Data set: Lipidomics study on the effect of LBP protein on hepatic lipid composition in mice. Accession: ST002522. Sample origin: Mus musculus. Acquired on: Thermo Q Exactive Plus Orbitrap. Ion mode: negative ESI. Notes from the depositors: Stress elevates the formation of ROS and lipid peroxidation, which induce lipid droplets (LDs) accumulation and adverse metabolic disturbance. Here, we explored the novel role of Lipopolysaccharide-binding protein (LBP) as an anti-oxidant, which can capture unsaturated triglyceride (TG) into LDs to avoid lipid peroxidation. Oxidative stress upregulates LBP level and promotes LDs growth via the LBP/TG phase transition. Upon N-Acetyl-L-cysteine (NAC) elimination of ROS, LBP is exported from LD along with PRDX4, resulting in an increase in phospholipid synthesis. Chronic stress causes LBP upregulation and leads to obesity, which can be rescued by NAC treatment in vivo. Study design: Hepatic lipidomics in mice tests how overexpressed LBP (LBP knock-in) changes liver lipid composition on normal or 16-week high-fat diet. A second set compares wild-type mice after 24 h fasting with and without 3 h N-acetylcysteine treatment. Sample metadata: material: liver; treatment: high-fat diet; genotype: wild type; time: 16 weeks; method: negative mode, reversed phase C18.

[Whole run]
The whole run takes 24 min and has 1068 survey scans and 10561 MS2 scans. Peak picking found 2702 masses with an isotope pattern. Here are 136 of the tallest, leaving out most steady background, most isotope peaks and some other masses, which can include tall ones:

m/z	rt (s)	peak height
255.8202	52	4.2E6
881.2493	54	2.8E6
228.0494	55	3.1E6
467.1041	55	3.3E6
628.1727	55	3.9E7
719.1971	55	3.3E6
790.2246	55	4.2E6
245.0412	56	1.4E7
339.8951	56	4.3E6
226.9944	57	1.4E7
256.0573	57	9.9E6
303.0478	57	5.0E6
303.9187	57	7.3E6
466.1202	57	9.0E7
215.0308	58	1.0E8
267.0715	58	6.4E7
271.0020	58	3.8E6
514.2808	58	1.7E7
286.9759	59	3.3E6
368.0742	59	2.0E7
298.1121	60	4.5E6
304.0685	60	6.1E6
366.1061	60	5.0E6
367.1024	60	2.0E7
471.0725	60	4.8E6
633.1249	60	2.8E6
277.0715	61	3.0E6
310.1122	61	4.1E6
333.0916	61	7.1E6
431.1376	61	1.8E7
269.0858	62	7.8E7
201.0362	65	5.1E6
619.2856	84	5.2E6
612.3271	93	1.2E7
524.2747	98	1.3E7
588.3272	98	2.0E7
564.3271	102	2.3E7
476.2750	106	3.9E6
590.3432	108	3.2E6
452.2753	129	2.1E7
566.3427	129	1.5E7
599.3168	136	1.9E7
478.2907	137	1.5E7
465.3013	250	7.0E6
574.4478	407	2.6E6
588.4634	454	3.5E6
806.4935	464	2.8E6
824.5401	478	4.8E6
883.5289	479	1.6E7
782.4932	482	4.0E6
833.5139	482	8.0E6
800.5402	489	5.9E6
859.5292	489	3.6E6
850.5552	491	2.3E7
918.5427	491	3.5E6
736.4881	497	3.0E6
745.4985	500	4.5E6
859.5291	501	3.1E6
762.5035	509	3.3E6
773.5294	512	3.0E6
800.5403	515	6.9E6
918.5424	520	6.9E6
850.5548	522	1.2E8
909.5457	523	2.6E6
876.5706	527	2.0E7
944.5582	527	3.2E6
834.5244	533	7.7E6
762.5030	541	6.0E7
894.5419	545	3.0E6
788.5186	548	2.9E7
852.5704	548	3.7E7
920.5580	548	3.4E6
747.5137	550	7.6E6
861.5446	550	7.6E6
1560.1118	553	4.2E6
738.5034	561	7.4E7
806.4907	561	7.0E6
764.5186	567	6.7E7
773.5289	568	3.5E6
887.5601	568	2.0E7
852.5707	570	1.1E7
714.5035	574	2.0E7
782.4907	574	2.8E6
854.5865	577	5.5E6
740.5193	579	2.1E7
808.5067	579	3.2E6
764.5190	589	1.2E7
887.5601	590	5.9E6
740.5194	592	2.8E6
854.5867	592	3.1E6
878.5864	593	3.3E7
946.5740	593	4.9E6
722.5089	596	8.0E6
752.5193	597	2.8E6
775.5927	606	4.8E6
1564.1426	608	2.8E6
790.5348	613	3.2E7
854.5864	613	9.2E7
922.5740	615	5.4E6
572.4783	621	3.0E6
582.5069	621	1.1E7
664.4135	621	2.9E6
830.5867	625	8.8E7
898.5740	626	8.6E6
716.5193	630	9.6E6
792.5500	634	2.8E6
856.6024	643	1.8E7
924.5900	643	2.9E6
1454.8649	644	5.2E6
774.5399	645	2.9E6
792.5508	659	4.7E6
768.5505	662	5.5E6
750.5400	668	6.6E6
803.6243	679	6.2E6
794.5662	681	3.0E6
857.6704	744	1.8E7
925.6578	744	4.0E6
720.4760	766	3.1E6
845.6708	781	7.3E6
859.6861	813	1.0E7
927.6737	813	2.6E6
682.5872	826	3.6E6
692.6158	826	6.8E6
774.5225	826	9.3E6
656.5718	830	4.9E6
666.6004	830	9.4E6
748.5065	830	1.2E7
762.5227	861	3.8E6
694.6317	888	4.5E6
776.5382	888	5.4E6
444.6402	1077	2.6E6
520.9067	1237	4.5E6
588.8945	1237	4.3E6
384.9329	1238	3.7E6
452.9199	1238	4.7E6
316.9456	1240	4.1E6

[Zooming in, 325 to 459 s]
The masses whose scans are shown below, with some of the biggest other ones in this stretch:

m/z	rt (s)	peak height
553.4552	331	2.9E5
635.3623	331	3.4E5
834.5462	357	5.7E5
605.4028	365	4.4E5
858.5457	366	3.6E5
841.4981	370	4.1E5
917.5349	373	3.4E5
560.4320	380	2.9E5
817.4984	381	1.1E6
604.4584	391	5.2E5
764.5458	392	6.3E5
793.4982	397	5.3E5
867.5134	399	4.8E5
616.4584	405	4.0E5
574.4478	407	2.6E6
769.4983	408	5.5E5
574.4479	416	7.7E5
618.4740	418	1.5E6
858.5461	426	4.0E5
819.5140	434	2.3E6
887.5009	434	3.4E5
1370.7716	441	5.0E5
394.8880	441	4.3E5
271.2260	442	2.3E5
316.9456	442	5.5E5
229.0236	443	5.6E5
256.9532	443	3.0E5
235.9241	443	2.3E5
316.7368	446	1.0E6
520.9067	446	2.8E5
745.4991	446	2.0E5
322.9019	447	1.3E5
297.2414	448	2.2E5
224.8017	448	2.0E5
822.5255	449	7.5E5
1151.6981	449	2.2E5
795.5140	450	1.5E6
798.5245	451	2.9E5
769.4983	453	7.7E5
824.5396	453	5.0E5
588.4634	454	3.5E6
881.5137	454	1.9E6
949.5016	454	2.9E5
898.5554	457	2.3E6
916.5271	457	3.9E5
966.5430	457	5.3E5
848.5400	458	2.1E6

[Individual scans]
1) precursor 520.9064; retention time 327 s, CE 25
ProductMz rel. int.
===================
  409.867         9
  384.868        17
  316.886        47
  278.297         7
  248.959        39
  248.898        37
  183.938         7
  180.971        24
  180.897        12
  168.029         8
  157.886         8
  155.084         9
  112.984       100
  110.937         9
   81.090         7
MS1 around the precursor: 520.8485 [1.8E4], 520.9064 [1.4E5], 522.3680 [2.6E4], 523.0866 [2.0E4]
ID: Likely inorganic or metal-containing ion.

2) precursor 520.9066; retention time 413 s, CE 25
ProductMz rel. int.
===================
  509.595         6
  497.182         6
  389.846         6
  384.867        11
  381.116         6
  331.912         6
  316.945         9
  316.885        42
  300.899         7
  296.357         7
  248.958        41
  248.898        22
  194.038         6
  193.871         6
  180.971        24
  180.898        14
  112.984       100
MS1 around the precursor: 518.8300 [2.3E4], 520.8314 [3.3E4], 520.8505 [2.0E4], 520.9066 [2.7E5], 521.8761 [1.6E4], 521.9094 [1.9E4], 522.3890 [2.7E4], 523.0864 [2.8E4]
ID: Likely inorganic or metal-containing ion.

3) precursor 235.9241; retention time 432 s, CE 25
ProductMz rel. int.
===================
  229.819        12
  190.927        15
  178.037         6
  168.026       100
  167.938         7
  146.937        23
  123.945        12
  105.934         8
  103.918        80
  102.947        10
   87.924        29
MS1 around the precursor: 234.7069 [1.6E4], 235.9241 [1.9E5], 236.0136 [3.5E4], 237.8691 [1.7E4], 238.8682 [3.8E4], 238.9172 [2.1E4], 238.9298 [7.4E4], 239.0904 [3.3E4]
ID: Likely inorganic or metal-containing ion.

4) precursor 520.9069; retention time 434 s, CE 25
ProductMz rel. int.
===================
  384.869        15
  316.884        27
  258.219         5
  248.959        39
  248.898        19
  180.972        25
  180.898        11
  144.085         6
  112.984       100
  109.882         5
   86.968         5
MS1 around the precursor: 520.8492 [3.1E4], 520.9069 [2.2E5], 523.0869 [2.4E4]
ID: Likely inorganic or metal-containing ion.

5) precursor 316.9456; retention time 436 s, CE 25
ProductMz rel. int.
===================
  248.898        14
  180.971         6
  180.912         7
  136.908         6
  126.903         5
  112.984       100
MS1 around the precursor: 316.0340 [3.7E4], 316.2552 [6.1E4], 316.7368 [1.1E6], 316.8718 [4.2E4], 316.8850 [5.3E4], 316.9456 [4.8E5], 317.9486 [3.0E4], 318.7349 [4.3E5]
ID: Likely inorganic or metal-containing ion. The spectrum may be mixed.

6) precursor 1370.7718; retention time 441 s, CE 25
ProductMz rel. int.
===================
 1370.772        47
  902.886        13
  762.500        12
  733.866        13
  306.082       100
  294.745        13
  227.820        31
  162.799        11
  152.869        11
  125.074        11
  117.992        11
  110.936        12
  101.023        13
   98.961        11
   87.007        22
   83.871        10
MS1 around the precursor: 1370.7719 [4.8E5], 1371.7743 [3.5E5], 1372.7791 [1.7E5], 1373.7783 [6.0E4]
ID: Composition C65H116N3O27-; not identified further. This scan alone may not settle the call.

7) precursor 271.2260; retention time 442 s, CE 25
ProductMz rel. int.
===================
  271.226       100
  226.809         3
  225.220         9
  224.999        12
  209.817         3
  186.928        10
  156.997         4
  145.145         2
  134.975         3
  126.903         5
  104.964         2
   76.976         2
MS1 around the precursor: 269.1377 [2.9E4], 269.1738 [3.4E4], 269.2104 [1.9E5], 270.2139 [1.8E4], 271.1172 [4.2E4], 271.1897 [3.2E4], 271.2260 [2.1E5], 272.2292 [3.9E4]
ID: Best ion formula, uncertain: C16H31O3-.

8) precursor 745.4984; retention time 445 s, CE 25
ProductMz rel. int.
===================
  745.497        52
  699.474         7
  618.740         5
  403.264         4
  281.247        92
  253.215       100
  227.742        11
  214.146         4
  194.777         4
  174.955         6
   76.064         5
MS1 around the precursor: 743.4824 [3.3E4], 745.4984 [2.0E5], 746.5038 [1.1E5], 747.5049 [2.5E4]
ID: C40H74O10P-; most likely C40H75O10P as [M-H]-. No structure assigned. Class: Glycerophospholipids.
Peaks: 745.497 = C40H74O10P- precursor | 281.247 = C18H33O2- | 253.215 = C16H29O2-

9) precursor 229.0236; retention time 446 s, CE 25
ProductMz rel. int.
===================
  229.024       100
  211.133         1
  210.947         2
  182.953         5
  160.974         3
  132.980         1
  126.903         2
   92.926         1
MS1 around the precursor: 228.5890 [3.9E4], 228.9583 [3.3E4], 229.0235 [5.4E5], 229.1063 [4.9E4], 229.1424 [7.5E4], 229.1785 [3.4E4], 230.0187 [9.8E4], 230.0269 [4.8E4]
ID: Likely inorganic or metal-containing ion.

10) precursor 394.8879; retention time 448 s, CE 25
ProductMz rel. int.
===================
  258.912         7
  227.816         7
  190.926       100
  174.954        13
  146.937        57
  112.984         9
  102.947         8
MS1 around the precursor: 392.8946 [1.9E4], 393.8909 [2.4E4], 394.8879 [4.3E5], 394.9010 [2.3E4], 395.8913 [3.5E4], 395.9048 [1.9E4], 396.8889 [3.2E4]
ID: Likely inorganic or metal-containing ion.

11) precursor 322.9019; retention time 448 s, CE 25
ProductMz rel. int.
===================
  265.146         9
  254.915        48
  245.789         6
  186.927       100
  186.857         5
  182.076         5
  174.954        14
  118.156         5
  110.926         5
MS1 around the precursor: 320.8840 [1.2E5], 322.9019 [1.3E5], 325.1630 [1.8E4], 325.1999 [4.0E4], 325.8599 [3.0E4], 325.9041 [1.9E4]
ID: Likely inorganic or metal-containing ion.

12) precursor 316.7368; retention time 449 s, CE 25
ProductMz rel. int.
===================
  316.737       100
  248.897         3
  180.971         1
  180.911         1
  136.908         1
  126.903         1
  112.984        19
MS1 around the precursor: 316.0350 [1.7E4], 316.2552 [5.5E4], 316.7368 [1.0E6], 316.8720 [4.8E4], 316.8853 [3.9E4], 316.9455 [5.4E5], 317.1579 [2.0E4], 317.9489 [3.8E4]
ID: Likely inorganic or metal-containing ion.

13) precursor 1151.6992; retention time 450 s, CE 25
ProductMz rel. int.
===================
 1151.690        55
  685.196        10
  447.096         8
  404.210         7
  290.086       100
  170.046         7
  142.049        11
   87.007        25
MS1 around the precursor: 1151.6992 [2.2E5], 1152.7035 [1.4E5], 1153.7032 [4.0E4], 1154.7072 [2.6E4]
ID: C57H103N2O21-; most likely C57H104N2O21 as [M-H]-. No structure assigned. Class: Sphingolipids.
Peaks: 1151.690 = C57H103N2O21- precursor | 404.210 = C15H34NO11- | 290.086 = C11H16NO8- | 142.049 = C6H8NO3-

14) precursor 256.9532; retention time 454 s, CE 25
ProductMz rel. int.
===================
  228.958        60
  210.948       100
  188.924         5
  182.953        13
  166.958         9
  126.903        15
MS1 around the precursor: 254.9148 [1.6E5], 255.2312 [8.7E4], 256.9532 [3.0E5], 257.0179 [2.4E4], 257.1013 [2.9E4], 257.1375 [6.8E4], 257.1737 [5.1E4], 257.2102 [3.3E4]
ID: Likely inorganic or metal-containing ion.

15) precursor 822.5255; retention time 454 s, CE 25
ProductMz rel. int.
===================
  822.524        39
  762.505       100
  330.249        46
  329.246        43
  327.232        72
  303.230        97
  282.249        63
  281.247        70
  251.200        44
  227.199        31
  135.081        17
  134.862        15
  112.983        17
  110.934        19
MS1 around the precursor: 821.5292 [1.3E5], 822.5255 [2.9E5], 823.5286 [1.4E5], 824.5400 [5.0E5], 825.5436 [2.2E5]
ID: Fragments are those of a phosphatidylcholine. Mass fits PC 36:6, C44H76NO8P, as [M+HCOO]-.
Peaks: 822.524 = C45H77NO10P- precursor | 329.246 = C22H33O2- | 303.230 = C20H31O2- | 281.247 = C18H33O2- | 251.200 = C16H27O2- | 135.081 = C9H11O-

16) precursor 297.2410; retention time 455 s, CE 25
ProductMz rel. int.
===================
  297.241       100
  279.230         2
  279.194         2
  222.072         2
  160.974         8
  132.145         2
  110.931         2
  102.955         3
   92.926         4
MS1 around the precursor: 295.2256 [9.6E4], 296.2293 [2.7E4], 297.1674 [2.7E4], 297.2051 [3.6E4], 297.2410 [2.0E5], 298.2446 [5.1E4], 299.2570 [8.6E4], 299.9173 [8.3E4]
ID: Best ion formula, uncertain: C18H33O3-.

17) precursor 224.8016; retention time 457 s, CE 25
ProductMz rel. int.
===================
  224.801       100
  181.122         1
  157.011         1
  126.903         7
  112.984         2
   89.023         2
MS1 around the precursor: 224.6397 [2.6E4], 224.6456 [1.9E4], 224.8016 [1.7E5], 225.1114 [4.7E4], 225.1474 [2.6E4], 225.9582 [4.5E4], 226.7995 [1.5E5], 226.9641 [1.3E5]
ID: Likely inorganic or metal-containing ion. This scan alone may not settle the call.

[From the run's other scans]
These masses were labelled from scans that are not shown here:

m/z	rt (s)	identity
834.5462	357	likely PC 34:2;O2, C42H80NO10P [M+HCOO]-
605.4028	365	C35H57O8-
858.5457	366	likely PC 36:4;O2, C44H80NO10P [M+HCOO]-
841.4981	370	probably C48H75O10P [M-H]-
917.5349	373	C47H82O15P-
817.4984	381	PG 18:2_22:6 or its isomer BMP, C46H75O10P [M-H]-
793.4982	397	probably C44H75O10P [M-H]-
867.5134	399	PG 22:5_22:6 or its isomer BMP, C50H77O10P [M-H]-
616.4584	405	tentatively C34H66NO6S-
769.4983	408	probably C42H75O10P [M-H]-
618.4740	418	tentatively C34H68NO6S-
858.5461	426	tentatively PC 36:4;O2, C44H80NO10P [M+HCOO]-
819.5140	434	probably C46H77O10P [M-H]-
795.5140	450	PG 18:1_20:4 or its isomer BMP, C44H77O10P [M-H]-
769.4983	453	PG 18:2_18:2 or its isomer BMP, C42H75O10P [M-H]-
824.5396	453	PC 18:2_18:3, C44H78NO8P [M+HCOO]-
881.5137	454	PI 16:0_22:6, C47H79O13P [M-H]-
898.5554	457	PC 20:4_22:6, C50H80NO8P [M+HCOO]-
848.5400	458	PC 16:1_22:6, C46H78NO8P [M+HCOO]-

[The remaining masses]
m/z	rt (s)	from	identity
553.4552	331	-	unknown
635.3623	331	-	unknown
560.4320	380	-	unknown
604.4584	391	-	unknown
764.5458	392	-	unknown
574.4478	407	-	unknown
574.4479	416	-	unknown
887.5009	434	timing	probably [M-H+HCOONa]- of the molecule that gives 819.5140 (C46H77O10P)
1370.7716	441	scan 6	probably C65H116N3O27-
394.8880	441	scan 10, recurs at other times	probably an inorganic or metal-containing ion (perhaps background, or a peak's tail)
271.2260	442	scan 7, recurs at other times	tentatively C16H31O3- (perhaps background, or a peak's tail)
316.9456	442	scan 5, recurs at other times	probably an inorganic or metal-containing ion (perhaps background, or a peak's tail)
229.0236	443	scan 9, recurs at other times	probably an inorganic or metal-containing ion (perhaps background, or a peak's tail)
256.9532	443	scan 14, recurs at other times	probably an inorganic or metal-containing ion (perhaps background, or a peak's tail)
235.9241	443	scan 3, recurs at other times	probably an inorganic or metal-containing ion (perhaps background, or a peak's tail)
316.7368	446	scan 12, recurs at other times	probably an inorganic or metal-containing ion (perhaps background, or a peak's tail)
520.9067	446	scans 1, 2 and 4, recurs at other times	probably an inorganic or metal-containing ion (perhaps background, or a peak's tail)
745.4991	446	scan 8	probably C40H75O10P [M-H]-
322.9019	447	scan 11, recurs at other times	probably an inorganic or metal-containing ion (perhaps background, or a peak's tail)
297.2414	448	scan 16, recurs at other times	tentatively C18H33O3- (perhaps background, or a peak's tail)
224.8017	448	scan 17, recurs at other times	probably an inorganic or metal-containing ion (perhaps background, or a peak's tail)
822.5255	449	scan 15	PC 36:6, C44H76NO8P [M+HCOO]-
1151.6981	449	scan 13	probably C57H104N2O21 [M-H]-
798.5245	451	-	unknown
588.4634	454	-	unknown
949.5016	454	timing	probably [M-H+HCOONa]- of the molecule that gives 881.5137 (PI 16:0_22:6)
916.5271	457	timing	probably [M+HCOO+HCOONa]- of the molecule that gives 848.5400 (PC 16:1_22:6)
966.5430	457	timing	probably [M+HCOO+HCOONa]- of the molecule that gives 898.5554 (PC 20:4_22:6)

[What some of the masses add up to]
- At 434 s, 2 masses probably come from one molecule, C46H77O10P: 819.5140 [M-H]- and 887.5009 [M-H+HCOONa]-.
- At 454 s, 2 masses probably come from one molecule, PI 16:0_22:6 (C47H79O13P): 881.5137 [M-H]- and 949.5016 [M-H+HCOONa]-.
- At 457 s, 2 masses probably come from one molecule, PC 20:4_22:6 (C50H80NO8P): 898.5554 [M+HCOO]- and 966.5430 [M+HCOO+HCOONa]-.
- At 458 s, 2 masses probably come from one molecule, PC 16:1_22:6 (C46H78NO8P): 848.5400 [M+HCOO]- and 916.5271 [M+HCOO+HCOONa]-.